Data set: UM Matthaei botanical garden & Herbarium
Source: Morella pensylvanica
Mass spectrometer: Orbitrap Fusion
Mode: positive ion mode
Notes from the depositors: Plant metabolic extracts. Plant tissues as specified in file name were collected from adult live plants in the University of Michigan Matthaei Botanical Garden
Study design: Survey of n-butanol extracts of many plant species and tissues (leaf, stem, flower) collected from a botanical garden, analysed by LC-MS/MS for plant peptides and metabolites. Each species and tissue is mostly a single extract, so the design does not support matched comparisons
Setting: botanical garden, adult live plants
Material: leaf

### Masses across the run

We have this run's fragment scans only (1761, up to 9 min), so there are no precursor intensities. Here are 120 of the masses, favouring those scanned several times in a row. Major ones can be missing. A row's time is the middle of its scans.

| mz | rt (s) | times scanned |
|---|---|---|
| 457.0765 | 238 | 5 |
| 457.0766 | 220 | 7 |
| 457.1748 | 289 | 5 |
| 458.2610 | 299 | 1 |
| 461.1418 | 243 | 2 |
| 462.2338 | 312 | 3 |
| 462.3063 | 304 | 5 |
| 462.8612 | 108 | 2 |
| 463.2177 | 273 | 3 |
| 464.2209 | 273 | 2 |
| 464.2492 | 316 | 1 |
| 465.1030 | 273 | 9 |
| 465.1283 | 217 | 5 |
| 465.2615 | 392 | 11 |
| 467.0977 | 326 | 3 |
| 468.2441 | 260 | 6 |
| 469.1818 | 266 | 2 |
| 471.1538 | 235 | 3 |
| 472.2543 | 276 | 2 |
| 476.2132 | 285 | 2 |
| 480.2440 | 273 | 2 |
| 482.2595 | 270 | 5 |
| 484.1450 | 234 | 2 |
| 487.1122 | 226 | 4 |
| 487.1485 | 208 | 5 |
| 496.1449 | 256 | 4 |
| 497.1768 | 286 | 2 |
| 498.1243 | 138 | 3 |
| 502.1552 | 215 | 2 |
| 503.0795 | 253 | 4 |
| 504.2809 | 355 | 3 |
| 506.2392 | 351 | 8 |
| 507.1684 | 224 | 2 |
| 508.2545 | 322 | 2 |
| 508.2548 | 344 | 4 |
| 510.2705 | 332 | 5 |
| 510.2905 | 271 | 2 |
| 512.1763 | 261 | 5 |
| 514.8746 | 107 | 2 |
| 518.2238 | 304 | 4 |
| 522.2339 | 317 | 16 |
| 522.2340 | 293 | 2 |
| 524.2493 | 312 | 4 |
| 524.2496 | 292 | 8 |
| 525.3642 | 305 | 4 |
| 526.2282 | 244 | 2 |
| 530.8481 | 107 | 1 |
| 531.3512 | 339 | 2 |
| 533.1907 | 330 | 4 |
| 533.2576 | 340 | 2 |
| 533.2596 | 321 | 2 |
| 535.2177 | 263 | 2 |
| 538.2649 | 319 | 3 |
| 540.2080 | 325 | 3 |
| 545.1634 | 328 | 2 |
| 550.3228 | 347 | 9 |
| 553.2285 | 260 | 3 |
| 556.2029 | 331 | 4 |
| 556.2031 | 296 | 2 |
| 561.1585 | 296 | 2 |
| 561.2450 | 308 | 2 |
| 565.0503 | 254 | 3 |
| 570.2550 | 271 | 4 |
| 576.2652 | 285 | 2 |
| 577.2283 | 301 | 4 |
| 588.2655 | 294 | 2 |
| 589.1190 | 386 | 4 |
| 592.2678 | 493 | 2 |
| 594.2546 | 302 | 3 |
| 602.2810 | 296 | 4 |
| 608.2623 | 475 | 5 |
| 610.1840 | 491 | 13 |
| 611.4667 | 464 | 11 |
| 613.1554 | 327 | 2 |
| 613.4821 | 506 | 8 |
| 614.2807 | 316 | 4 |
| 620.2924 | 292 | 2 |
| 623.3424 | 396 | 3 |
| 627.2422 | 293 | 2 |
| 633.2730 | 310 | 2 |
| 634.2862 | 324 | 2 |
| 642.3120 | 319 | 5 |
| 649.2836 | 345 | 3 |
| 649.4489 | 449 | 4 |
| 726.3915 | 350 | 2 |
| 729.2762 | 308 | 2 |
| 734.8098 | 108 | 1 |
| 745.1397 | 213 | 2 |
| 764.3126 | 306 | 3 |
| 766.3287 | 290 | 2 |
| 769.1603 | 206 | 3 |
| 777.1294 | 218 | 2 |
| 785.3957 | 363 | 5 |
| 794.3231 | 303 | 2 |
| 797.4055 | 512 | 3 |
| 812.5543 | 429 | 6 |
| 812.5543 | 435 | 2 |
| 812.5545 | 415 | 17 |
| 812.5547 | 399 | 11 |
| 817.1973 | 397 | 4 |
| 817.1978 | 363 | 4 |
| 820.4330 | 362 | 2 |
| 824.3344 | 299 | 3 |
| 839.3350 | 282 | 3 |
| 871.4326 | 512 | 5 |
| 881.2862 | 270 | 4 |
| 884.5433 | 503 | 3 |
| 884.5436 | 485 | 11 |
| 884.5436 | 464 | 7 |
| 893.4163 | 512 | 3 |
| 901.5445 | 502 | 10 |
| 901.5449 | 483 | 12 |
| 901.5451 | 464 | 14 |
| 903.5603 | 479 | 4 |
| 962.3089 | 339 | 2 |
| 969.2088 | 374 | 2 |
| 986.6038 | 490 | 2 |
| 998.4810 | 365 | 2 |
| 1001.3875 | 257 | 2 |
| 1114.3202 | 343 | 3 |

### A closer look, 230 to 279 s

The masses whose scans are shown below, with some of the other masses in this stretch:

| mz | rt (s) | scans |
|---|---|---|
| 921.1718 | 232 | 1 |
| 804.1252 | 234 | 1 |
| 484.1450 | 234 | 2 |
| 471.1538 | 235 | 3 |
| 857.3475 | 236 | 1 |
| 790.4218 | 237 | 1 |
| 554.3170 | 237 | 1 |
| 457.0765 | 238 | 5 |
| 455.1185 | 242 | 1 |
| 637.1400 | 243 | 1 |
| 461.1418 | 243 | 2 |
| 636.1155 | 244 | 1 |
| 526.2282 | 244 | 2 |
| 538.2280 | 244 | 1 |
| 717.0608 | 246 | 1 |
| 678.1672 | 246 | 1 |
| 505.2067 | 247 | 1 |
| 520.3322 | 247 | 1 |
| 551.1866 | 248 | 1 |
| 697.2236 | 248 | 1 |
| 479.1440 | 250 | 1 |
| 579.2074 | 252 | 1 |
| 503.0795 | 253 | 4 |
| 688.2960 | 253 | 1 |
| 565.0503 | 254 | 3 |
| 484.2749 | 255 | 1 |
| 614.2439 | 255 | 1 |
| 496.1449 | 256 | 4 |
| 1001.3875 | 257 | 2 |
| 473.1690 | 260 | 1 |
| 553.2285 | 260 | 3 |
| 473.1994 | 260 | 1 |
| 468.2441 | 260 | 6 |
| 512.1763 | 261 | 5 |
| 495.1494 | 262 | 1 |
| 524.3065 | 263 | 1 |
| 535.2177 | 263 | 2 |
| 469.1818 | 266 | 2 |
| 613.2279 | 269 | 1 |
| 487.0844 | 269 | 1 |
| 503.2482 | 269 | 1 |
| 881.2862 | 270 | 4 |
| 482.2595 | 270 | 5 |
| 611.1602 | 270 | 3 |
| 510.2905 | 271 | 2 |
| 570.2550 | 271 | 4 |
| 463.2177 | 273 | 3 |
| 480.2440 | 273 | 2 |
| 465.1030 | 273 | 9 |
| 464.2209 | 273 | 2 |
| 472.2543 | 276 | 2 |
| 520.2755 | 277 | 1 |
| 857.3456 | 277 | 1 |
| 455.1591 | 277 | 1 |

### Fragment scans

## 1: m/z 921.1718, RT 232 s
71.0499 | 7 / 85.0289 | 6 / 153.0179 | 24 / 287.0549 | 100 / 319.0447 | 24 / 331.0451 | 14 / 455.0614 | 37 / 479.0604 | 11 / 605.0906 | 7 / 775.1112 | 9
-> Small ions: 85.0289 C4H5O2+, 71.0499 C4H7O+. No confident formula. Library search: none.

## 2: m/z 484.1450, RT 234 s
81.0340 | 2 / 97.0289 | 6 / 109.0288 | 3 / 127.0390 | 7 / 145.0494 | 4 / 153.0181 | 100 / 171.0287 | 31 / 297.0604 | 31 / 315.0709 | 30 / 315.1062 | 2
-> Ion C21H26NO12+, likely [M+NH4]+ of C21H22O12; structure open. (p = 0.99).
Fragment ions:
  315.0709 = C13H15O9+
  297.0604 = C13H13O8+
  171.0287 = C7H7O5+
  153.0181 = C7H5O4+
  127.0390 = C6H7O3+
  97.0289 = C5H5O2+

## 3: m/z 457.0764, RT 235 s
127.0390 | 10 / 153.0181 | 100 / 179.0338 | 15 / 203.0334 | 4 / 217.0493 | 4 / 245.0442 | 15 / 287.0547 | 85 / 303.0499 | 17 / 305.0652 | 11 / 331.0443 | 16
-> Composition C22H17O11+; not identified further. (p = 0.98).
Fragment ions:
  331.0443 = C16H11O8+
  305.0652 = C15H13O7+
  303.0499 = C15H11O7+
  287.0547 = C15H11O6+
  245.0442 = C13H9O5+
  179.0338 = C9H7O4+
  153.0181 = C7H5O4+
  127.0390 = C6H7O3+

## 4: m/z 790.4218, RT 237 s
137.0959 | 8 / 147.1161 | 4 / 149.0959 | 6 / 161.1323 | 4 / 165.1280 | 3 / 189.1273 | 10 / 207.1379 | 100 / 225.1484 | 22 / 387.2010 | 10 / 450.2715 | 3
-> Ion formula probably C38H64NO16+. (p = 0.60).
Fragment ions:
  387.2010 = C19H31O8+
  225.1484 = C13H21O3+
  207.1379 = C13H19O2+
  189.1273 = C13H17O+
  161.1323 = C12H17+
  149.0959 = C10H13O+
  147.1161 = C11H15+
  137.0959 = C9H13O+

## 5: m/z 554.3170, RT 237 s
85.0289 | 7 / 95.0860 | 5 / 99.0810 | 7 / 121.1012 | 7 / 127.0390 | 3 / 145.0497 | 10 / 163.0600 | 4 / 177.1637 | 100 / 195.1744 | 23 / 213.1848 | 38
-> Ion C25H48NO12+, likely [M+NH4]+ of C25H44O12; structure open. (p = 0.99).
Fragment ions:
  213.1848 = C13H25O2+
  195.1744 = C13H23O+
  177.1637 = C13H21+
  163.0600 = C6H11O5+
  145.0497 = C6H9O4+
  121.1012 = C9H13+
  99.0810 = C6H11O+
  95.0860 = C7H11+
  85.0289 = C4H5O2+

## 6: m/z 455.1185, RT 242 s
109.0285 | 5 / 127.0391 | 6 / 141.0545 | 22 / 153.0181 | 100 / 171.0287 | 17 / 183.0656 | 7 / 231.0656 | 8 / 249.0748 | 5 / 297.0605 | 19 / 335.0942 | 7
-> Ion C20H23O12+, likely [M+H]+ of C20H22O12; structure open. (p = 0.99). Class: Organooxygen compounds.
Chance of each structure for C20H22O12 [M+H]+:
  COc1cc(O)cc(OC2OC(COC(=O)c3cc(O)c(O)c(O)c3)C(O)C(O)C2O)c1 0.44
  COc1cc(OC2OC(COC(=O)c3cc(O)c(O)c(O)c3)C(O)C(O)C2O)ccc1O 0.04
  none of these 0.52
Fragment ions:
  297.0605 = C13H13O8+
  249.0748 = C13H13O5+
  231.0656 = C13H11O4+
  183.0656 = C9H11O4+
  171.0287 = C7H7O5+
  153.0181 = C7H5O4+
  141.0545 = C7H9O3+
  127.0391 = C6H7O3+
  109.0285 = C6H5O2+

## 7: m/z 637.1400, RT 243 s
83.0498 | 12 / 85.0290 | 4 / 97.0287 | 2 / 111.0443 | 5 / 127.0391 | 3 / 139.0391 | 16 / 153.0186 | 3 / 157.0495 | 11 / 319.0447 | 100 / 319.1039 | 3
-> Composition C28H29O17+; not identified further. (p = 0.98).
Fragment ions:
  319.0447 = C15H11O8+
  157.0495 = C7H9O4+
  139.0391 = C7H7O3+
  111.0443 = C6H7O2+
  83.0498 = C5H7O+

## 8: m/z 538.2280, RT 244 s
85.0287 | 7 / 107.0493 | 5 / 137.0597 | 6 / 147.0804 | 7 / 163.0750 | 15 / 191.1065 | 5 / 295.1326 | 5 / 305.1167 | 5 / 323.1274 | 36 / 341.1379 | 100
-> Ion C26H36NO11+, likely [M+NH4]+ of C26H32O11; structure open. (p = 0.99).
Chance of each structure for C26H32O11 [M+NH4]+:
  COc1cc2ccc1Oc1cc(ccc1OC1OC(CO)C(O)C(O)C1O)C(O)CC(=O)C(O)CCC2 (in silico) 0.13
  COc1cc2ccc1Oc1cc(ccc1OC1OC(CO)C(O)C(O)C1O)C(O)C(O)C(=O)CCCC2 (in silico) 0.05
  none of these 0.82
Fragment ions:
  341.1379 = C20H21O5+
  295.1326 = C19H19O3+
  191.1065 = C12H15O2+
  163.0750 = C10H11O2+
  147.0804 = C10H11O+
  137.0597 = C8H9O2+
  107.0493 = C7H7O+
  85.0287 = C4H5O2+

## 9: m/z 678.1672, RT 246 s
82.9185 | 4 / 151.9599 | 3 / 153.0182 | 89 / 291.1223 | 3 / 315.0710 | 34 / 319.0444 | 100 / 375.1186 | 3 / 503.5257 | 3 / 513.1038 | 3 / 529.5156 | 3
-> Composition C30H32NO17+; not identified further. This ion alone may not settle the call. (p = 0.94).
Fragment ions:
  319.0444 = C15H11O8+
  315.0710 = C13H15O9+
  153.0182 = C7H5O4+

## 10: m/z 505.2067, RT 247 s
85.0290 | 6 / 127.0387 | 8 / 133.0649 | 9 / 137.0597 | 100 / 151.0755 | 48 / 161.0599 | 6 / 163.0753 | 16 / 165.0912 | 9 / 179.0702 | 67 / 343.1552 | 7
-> Composition C26H33O10+; not identified further. (p = 0.98).
Fragment ions:
  343.1552 = C20H23O5+
  179.0702 = C10H11O3+
  165.0912 = C10H13O2+
  163.0753 = C10H11O2+
  161.0599 = C10H9O2+
  151.0755 = C9H11O2+
  137.0597 = C8H9O2+
  133.0649 = C9H9O+
  127.0387 = C6H7O3+
  85.0290 = C4H5O2+

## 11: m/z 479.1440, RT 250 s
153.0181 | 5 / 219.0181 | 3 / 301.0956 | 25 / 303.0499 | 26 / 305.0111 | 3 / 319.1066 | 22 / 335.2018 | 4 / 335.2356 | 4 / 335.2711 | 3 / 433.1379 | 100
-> Precursor loses CH2O2 to 433.1379. Formula candidates: C25H23N2O8+ 0.59. Top candidate: [M+H]+ of C25H22N2O8. If C25H23N2O8+: assigned ions: 433.1379 C24H21N2O6+, 319.1066 C19H15N2O3+, 303.0499 C15H11O7+, 153.0181 C7H5O4+. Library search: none.

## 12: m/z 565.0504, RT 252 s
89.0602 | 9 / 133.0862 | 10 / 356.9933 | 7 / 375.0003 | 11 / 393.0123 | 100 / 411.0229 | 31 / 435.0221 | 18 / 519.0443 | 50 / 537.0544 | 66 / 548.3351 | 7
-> Precursor loses CO to 537.0544, CH2O2 to 519.0443. Small ions: 133.0862 C6H13O3+, 89.0602 C4H9O2+. No confident formula. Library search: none.

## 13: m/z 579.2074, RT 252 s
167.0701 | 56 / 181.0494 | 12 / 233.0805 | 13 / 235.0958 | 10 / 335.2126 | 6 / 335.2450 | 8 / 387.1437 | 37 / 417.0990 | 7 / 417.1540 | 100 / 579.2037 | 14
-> Composition C28H35O13+; not identified further. (p = 1.00).
Chance of each structure for C28H36O14 [M+H-H2O]+:
  COc1cc(C2OCC3(OC4OC(CO)C(O)C(O)C4O)C(c4cc(OC)c(O)c(OC)c4)OCC23)cc(OC)c1O 0.15
  none of these 0.85
Fragment ions:
  579.2037 = C28H35O13+ (precursor)
  417.1540 = C22H25O8+
  387.1437 = C21H23O7+
  235.0958 = C13H15O4+
  233.0805 = C13H13O4+
  181.0494 = C9H9O4+
  167.0701 = C9H11O3+

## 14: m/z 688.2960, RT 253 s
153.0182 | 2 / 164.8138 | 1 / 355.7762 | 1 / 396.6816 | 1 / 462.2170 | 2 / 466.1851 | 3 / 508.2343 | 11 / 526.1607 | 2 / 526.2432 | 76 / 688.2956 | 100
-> Precursor loses C6H10O5 to 526.2432, C6H12O6 to 508.2343. No confident formula. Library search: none.

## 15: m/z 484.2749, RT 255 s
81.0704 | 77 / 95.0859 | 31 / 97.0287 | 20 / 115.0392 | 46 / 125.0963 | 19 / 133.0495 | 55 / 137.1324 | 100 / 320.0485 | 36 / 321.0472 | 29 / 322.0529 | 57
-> Ion C21H42NO11+, likely [M+NH4]+ of C21H38O11; structure open. (p = 0.92).
Fragment ions:
  137.1324 = C10H17+
  133.0495 = C5H9O4+
  125.0963 = C8H13O+
  115.0392 = C5H7O3+
  97.0287 = C5H5O2+
  95.0859 = C7H11+
  81.0704 = C6H9+

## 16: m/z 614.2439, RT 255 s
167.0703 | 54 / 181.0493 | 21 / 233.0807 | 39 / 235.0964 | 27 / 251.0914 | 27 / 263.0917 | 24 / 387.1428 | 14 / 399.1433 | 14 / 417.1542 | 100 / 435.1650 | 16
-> Ion C28H40NO14+, likely [M+NH4]+ of C28H36O14; structure open. (p = 1.00). Class: Lignan glycosides.
Chance of each structure for C28H36O14 [M+NH4]+:
  COc1cc(C2OCC(C(=O)c3c(OC)cc(OC4OC(CO)C(O)C(O)C4O)cc3OC)C2CO)cc(OC)c1O 0.06
  COc1cc(C2OC(C(=O)c3cc(OC)c(OC4OC(CO)C(O)C(O)C4O)c(OC)c3)CC2CO)cc(OC)c1O 0.06
  COc1cc(C2OCC3(OC4OC(CO)C(O)C(O)C4O)C(c4cc(OC)c(O)c(OC)c4)OCC23)cc(OC)c1O 0.05
  none of these 0.83
Fragment ions:
  435.1650 = C22H27O9+
  417.1542 = C22H25O8+
  387.1428 = C21H23O7+
  263.0917 = C14H15O5+
  251.0914 = C13H15O5+
  235.0964 = C13H15O4+
  233.0807 = C13H13O4+
  181.0493 = C9H9O4+
  167.0703 = C9H11O3+

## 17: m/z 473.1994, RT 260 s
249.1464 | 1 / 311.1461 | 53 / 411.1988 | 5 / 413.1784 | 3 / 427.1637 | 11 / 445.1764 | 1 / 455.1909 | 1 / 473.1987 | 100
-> Ion C20H34NaO11+, likely [M+Na]+ of C20H34O11; structure open. (p = 0.95).
Chance of each structure for C20H34O11 [M+Na]+:
  CC(CC=CCC(C)C(CC(=O)O)OC1OC(CO)C(O)C(O)C1O)C(O)CC(=O)O 0.24
  none of these 0.76
Fragment ions:
  473.1987 = C20H34NaO11+ (precursor)
  413.1784 = C18H30NaO9+ loss of C2H4O2
  411.1988 = C19H32NaO8+ loss of CH2O3
  311.1461 = C14H24NaO6+

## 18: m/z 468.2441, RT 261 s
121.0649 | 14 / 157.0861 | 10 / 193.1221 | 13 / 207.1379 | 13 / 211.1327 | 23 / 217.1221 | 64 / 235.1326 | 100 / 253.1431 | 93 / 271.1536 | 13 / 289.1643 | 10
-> Appears at about the same time as scan 17, and the two masses fit one molecule, C20H34O11, as [M+Na]+ there and [M+NH4]+ here. So this ion is probably C20H38NO11+.
Fragment ions:
  289.1643 = C14H25O6+
  271.1536 = C14H23O5+
  253.1431 = C14H21O4+
  235.1326 = C14H19O3+
  217.1221 = C14H17O2+
  211.1327 = C12H19O3+
  207.1379 = C13H19O2+
  193.1221 = C12H17O2+
  157.0861 = C8H13O3+
  121.0649 = C8H9O+

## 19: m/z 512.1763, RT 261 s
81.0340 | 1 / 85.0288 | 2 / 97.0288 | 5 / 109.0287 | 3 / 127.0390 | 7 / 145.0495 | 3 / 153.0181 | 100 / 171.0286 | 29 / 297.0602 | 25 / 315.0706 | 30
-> Ion C23H30NO12+, likely [M+NH4]+ of C23H26O12; structure open. (p = 0.99).
Chance of each structure for C23H26O12 [M+NH4]+:
  pimentol, C=CCc1cc(OC)c(O)c(OC2OC(COC(=O)c3cc(O)c(O)c(O)c3)C(O)C(O)C2O)c1 0.12
  COC(=O)CCc1ccc(OC2OC(COC(=O)c3cc(O)c(O)c(O)c3)C(O)C(O)C2O)cc1 0.05
  none of these 0.83
Fragment ions:
  315.0706 = C13H15O9+
  297.0602 = C13H13O8+
  171.0286 = C7H7O5+
  153.0181 = C7H5O4+
  127.0390 = C6H7O3+
  97.0288 = C5H5O2+

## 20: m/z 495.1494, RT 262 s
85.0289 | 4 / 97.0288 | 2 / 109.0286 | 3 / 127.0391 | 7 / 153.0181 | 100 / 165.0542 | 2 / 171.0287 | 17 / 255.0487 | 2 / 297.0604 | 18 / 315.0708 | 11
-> Comes out with scan 19, and together they fit one molecule, C23H26O12, as [M+NH4]+ there and [M+H]+ here. The ion is then C23H27O12+.
Fragment ions:
  315.0708 = C13H15O9+
  297.0604 = C13H13O8+
  171.0287 = C7H7O5+
  153.0181 = C7H5O4+
  127.0391 = C6H7O3+
  85.0289 = C4H5O2+

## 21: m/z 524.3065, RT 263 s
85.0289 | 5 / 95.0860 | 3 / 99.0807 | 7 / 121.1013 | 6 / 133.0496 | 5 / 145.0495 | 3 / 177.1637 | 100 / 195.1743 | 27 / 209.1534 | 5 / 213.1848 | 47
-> Ion C24H46NO11+, likely [M+NH4]+ of C24H42O11; structure open. (p = 0.97).
Fragment ions:
  213.1848 = C13H25O2+
  209.1534 = C13H21O2+
  195.1743 = C13H23O+
  177.1637 = C13H21+
  133.0496 = C5H9O4+
  121.1013 = C9H13+
  99.0807 = C6H11O+
  85.0289 = C4H5O2+

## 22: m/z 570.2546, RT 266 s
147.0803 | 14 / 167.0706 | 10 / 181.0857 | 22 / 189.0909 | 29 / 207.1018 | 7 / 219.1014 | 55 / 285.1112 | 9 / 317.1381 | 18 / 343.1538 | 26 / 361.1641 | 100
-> [M+NH4]+ of C27H36O12; a weak lead is COc1cc(C2Oc3c(OC)cc(CCCO)cc3C2COC2OC(CO)C(O)C(O)C2O)cc(OC)c1O or something close to it. (p = 0.52). Class: 2-arylbenzofuran flavonoids.
Fragment ions:
  361.1641 = C20H25O6+
  343.1538 = C20H23O5+
  317.1381 = C18H21O5+
  285.1112 = C17H17O4+
  219.1014 = C13H15O3+
  207.1018 = C12H15O3+
  189.0909 = C12H13O2+
  181.0857 = C10H13O3+
  167.0706 = C9H11O3+
  147.0803 = C10H11O+

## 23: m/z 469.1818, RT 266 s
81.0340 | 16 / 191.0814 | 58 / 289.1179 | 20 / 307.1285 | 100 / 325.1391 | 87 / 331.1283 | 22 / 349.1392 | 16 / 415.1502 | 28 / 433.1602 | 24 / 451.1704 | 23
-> Ion formula probably C21H29N2O10+. (p = 0.85).
Fragment ions:
  451.1704 = C21H27N2O9+ loss of H2O
  433.1602 = C21H25N2O8+ loss of 2 H2O
  415.1502 = C21H23N2O7+ loss of 3 H2O
  349.1392 = C17H21N2O6+
  331.1283 = C17H19N2O5+
  325.1391 = C15H21N2O6+
  307.1285 = C15H19N2O5+
  289.1179 = C15H17N2O4+
  191.0814 = C10H11N2O2+
  81.0340 = C5H5O+

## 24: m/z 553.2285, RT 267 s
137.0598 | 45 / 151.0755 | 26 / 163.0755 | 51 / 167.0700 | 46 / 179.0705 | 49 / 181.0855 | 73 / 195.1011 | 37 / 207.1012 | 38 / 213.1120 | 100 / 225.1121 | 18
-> Composition C27H37O12+; not identified further. (p = 1.00).
Fragment ions:
  225.1121 = C12H17O4+
  213.1120 = C11H17O4+
  207.1012 = C12H15O3+
  195.1011 = C11H15O3+
  181.0855 = C10H13O3+
  179.0705 = C10H11O3+
  167.0700 = C9H11O3+
  163.0755 = C10H11O2+
  151.0755 = C9H11O2+
  137.0598 = C8H9O2+

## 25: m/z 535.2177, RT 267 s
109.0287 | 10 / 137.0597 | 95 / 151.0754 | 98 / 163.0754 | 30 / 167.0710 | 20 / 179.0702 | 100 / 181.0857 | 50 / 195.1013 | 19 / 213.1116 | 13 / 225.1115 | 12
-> Composition C27H35O11+; not identified further. (p = 0.99).
Fragment ions:
  225.1115 = C12H17O4+
  213.1116 = C11H17O4+
  195.1013 = C11H15O3+
  181.0857 = C10H13O3+
  179.0702 = C10H11O3+
  167.0710 = C9H11O3+
  163.0754 = C10H11O2+
  151.0754 = C9H11O2+
  137.0597 = C8H9O2+
  109.0287 = C6H5O2+

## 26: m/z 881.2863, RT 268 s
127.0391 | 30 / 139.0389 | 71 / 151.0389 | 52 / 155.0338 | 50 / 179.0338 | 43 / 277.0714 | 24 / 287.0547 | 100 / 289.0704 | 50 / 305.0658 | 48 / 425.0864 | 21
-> Ion formula probably C42H50NaO19+. This ion alone may not settle the call. (p = 0.73).
Fragment ions:
  305.0658 = C15H13O7+
  289.0704 = C15H13O6+
  287.0547 = C15H11O6+
  277.0714 = C14H13O6+
  179.0338 = C9H7O4+
  155.0338 = C7H7O4+
  151.0389 = C8H7O3+
  139.0389 = C7H7O3+
  127.0391 = C6H7O3+

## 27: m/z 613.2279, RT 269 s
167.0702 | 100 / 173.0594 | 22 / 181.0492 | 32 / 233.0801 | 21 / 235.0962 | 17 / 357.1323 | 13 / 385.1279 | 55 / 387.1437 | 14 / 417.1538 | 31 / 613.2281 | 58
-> Ion formula probably C32H37O12+. (p = 0.82).
Fragment ions:
  613.2281 = C32H37O12+ (precursor)
  417.1538 = C22H25O8+
  387.1437 = C21H23O7+
  385.1279 = C21H21O7+
  357.1323 = C20H21O6+
  235.0962 = C13H15O4+
  233.0801 = C13H13O4+
  181.0492 = C9H9O4+
  173.0594 = C11H9O2+
  167.0702 = C9H11O3+

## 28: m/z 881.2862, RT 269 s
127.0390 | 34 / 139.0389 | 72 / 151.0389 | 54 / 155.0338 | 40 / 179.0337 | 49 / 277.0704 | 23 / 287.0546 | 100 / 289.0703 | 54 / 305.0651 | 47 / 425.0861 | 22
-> Ion formula probably C42H50NaO19+. This ion alone may not settle the call. (p = 0.70).
Fragment ions:
  289.0703 = C15H13O6+
  287.0546 = C15H11O6+
  277.0704 = C14H13O6+
  179.0337 = C9H7O4+
  155.0338 = C7H7O4+
  151.0389 = C8H7O3+
  139.0389 = C7H7O3+
  127.0390 = C6H7O3+

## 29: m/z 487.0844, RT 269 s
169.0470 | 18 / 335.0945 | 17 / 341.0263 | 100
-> Composition C21H20NaO12+; not identified further. (p = 0.98).
Fragment ions:
  341.0263 = C15H10NaO8+
  169.0470 = C6H10NaO4+

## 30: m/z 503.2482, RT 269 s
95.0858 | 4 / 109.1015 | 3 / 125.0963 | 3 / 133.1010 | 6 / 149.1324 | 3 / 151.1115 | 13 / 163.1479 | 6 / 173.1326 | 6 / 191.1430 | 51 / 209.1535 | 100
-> Composition C24H39O11+; not identified further. (p = 0.99).
Fragment ions:
  209.1535 = C13H21O2+
  191.1430 = C13H19O+
  173.1326 = C13H17+
  163.1479 = C12H19+
  151.1115 = C10H15O+
  133.1010 = C10H13+

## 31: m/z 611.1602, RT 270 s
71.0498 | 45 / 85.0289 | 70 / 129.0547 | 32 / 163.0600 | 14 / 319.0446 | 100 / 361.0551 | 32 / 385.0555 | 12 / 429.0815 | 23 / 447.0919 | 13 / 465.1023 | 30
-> Composition C27H31O16+; not identified further. (p = 0.99).
Fragment ions:
  465.1023 = C21H21O12+
  447.0919 = C21H19O11+
  429.0815 = C21H17O10+
  385.0555 = C19H13O9+
  361.0551 = C17H13O9+
  319.0446 = C15H11O8+
  163.0600 = C6H11O5+
  129.0547 = C6H9O3+
  85.0289 = C4H5O2+
  71.0498 = C4H7O+

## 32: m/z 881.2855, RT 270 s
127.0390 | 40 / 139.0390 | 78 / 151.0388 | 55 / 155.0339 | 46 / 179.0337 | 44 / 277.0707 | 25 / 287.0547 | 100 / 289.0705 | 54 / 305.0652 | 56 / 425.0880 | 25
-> Ion formula probably C42H50NaO19+. This ion alone may not settle the call. (p = 0.67).
Fragment ions:
  425.0880 = C22H17O9+
  305.0652 = C15H13O7+
  289.0705 = C15H13O6+
  287.0547 = C15H11O6+
  277.0707 = C14H13O6+
  179.0337 = C9H7O4+
  155.0339 = C7H7O4+
  151.0388 = C8H7O3+
  139.0390 = C7H7O3+
  127.0390 = C6H7O3+

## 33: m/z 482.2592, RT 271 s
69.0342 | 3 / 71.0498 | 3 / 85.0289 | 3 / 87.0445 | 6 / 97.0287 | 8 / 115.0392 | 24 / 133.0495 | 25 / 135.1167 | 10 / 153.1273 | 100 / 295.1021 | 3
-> Level 3: related to the [M+NH4]+ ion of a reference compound, CC(O)C=CC1C(C)CC(OC2OC(COC3OCC(O)(CO)C3O)C(O)C(O)C2O)CC1(C)C, with -C3H6 (-42.0470 Da). So [M+NH4]+ of C21H36O11. Treat the relationship as a lead only.
Fragment ions:
  295.1021 = C11H19O9+
  153.1273 = C10H17O+
  135.1167 = C10H15+
  133.0495 = C5H9O4+
  115.0392 = C5H7O3+
  97.0287 = C5H5O2+
  87.0445 = C4H7O2+
  85.0289 = C4H5O2+
  69.0342 = C4H5O+

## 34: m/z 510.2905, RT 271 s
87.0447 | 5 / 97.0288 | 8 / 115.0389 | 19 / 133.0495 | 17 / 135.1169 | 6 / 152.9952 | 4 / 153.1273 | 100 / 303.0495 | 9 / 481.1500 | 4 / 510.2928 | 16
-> Ion formula probably C23H44NO11+. (p = 0.61).
Fragment ions:
  510.2928 = C23H44NO11+ (precursor)
  153.1273 = C10H17O+
  135.1169 = C10H15+
  133.0495 = C5H9O4+
  115.0389 = C5H7O3+
  97.0288 = C5H5O2+
  87.0447 = C4H7O2+

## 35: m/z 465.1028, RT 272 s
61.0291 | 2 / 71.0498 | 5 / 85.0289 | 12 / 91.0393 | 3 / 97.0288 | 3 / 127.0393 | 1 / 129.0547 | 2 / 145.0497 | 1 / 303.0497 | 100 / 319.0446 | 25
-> [M+H]+, C21H20O12, O=c1c(OC2OC(CO)C(O)C(O)C2O)c(-c2ccc(O)c(O)c2)oc2cc(O)cc(O)c12, Hyperoside [level 2] The isomer Spiraeoside (O=c1c(O)c(-c2ccc(OC3OC(CO)C(O)C(O)C3O)c(O)c2)oc2cc(O)cc(O)c12) fits about as well.
Fragment ions:
  303.0497 = C15H11O7+
  145.0497 = C6H9O4+
  127.0393 = C6H7O3+
  97.0288 = C5H5O2+
  91.0393 = C3H7O3+
  85.0289 = C4H5O2+
  61.0291 = C2H5O2+

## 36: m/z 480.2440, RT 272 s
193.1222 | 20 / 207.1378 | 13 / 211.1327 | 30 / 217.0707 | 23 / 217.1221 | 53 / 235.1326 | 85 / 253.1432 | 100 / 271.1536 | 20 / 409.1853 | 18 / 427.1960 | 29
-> Ion C21H38NO11+, likely [M+NH4]+ of C21H34O11; structure open. (p = 0.85).
Fragment ions:
  427.1960 = C21H31O9+ loss of 2 H2O + NH3
  409.1853 = C21H29O8+
  271.1536 = C14H23O5+
  253.1432 = C14H21O4+
  235.1326 = C14H19O3+
  217.1221 = C14H17O2+
  217.0707 = C9H13O6+
  211.1327 = C12H19O3+
  207.1378 = C13H19O2+
  193.1222 = C12H17O2+

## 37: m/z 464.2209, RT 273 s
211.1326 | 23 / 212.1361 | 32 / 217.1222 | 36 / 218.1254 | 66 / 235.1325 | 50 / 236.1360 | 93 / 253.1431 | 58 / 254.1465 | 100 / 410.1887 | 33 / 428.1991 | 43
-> Composition C21H35O11+; not identified further. The selected precursor is its M+1 isotope peak.

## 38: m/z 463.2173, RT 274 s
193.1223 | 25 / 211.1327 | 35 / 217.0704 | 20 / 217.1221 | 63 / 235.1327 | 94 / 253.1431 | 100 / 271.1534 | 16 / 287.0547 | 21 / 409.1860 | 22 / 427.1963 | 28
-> Elutes with scan 36, and the two masses fit one molecule, C21H34O11, as [M+NH4]+ there and [M+H]+ here. So this ion is probably C21H35O11+.
Fragment ions:
  427.1963 = C21H31O9+ loss of 2 H2O
  409.1860 = C21H29O8+ loss of 3 H2O
  271.1534 = C14H23O5+
  253.1431 = C14H21O4+
  235.1327 = C14H19O3+
  217.1221 = C14H17O2+
  217.0704 = C9H13O6+
  211.1327 = C12H19O3+
  193.1223 = C12H17O2+

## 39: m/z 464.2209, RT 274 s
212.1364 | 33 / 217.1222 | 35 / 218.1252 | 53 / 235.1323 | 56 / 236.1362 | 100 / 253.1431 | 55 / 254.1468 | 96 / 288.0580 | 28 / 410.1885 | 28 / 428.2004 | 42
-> Ion formula probably C21H35O11+. The selected precursor is its M+1 isotope peak.

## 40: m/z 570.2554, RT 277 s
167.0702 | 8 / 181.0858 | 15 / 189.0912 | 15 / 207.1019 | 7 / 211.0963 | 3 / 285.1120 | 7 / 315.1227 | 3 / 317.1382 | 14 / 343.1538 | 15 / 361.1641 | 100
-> [M+NH4]+ of C27H36O12; a weak lead is COc1cc(C2Oc3c(OC)cc(CCCO)cc3C2COC2OC(CO)C(O)C(O)C2O)cc(OC)c1O or something close to it. (p = 0.52).
Fragment ions:
  361.1641 = C20H25O6+
  343.1538 = C20H23O5+
  317.1382 = C18H21O5+
  285.1120 = C17H17O4+
  207.1019 = C12H15O3+
  189.0912 = C12H13O2+
  181.0858 = C10H13O3+
  167.0702 = C9H11O3+

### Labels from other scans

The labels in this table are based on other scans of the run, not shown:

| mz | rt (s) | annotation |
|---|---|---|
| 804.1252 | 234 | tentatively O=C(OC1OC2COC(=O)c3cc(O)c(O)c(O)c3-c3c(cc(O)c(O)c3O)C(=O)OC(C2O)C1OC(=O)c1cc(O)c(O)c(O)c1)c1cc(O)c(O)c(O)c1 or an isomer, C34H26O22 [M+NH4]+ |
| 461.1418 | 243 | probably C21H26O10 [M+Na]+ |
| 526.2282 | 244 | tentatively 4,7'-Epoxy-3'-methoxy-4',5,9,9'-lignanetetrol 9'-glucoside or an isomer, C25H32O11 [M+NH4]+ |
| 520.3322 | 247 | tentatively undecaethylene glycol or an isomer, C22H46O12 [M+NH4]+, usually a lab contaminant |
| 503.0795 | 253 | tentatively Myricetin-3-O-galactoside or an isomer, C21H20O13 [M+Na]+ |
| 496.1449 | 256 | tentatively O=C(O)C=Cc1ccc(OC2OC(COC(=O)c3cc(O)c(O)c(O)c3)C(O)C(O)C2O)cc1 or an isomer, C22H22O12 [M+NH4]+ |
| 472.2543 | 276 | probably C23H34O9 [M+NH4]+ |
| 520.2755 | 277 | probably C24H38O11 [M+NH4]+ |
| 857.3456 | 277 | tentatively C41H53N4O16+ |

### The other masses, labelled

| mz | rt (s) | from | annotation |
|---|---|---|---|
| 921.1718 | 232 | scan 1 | no label |
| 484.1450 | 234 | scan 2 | probably C21H22O12 [M+NH4]+ |
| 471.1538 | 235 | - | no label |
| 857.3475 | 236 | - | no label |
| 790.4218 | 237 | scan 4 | tentatively C38H64NO16+ |
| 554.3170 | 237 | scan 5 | probably C25H44O12 [M+NH4]+ |
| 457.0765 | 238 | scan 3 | C22H17O11+ |
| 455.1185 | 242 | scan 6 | probably C20H22O12 [M+H]+ |
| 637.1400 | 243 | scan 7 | C28H29O17+ |
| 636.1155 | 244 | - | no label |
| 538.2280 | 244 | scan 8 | probably C26H32O11 [M+NH4]+ |
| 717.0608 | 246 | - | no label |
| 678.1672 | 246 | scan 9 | probably C30H32NO17+ |
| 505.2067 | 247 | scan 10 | C26H33O10+ |
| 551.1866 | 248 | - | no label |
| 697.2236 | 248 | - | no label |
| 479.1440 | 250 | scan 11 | no label |
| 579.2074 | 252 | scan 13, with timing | probably [M+H-H2O]+ of the molecule that gives 614.2439 (C28H36O14) |
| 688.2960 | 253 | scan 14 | no label |
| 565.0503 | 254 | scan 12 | no label |
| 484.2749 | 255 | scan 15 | probably C21H38O11 [M+NH4]+ |
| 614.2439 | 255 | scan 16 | probably C28H36O14 [M+NH4]+ |
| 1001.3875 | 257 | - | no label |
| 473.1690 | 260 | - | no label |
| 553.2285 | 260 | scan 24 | C27H37O12+ |
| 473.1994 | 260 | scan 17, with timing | probably [M+Na]+ of the molecule that gives 468.2441 (C20H34O11) |
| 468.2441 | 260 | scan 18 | probably C20H34O11 [M+NH4]+ |
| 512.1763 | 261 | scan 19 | probably C23H26O12 [M+NH4]+ |
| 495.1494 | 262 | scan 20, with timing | probably [M+H]+ of the molecule that gives 512.1763 (C23H26O12) |
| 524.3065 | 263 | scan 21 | probably C24H42O11 [M+NH4]+ |
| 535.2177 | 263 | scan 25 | C27H35O11+ |
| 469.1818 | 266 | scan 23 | tentatively C21H29N2O10+ |
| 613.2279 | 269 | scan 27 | tentatively C32H37O12+ |
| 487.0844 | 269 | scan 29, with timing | probably [M+Na]+ of the molecule that gives 465.1030 (putatively Hyperoside or an isomer) |
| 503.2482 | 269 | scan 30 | C24H39O11+ |
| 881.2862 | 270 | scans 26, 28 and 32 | tentatively C42H50NaO19+ |
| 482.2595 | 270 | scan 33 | probably C21H36O11 [M+NH4]+ |
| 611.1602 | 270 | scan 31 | C27H31O16+ |
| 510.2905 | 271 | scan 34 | tentatively C23H44NO11+ |
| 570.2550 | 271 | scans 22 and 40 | tentatively COc1cc(C2Oc3c(OC)cc(CCCO)cc3C2COC2OC(CO)C(O)C(O)C2O)cc(OC)c1O or an isomer, C27H36O12 [M+NH4]+ |
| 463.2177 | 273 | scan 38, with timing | probably [M+H]+ of the molecule that gives 480.2440 (C21H34O11) |
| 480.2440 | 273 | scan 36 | probably C21H34O11 [M+NH4]+ |
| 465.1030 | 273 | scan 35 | putatively Hyperoside or an isomer, C21H20O12 [M+H]+ |
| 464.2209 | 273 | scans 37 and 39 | perhaps an isotope peak of C21H35O11+ |
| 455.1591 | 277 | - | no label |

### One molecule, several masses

- At 255 s, 2 masses probably come from one molecule, C28H36O14: 614.2439 [M+NH4]+ and 579.2074 [M+H-H2O]+.
- At 260 s, 2 masses probably come from one molecule, C20H34O11: 468.2441 [M+NH4]+ and 473.1994 [M+Na]+.
- At 261 s, 2 masses probably come from one molecule, C23H26O12: 512.1763 [M+NH4]+ and 495.1494 [M+H]+.
- At 273 s, 2 masses probably come from one molecule, C21H34O11: 480.2440 [M+NH4]+ and 463.2177 [M+H]+.
- At 273 s, 2 masses probably come from one molecule, putatively Hyperoside or an isomer (C21H20O12): 465.1030 [M+H]+ and 487.0844 [M+Na]+.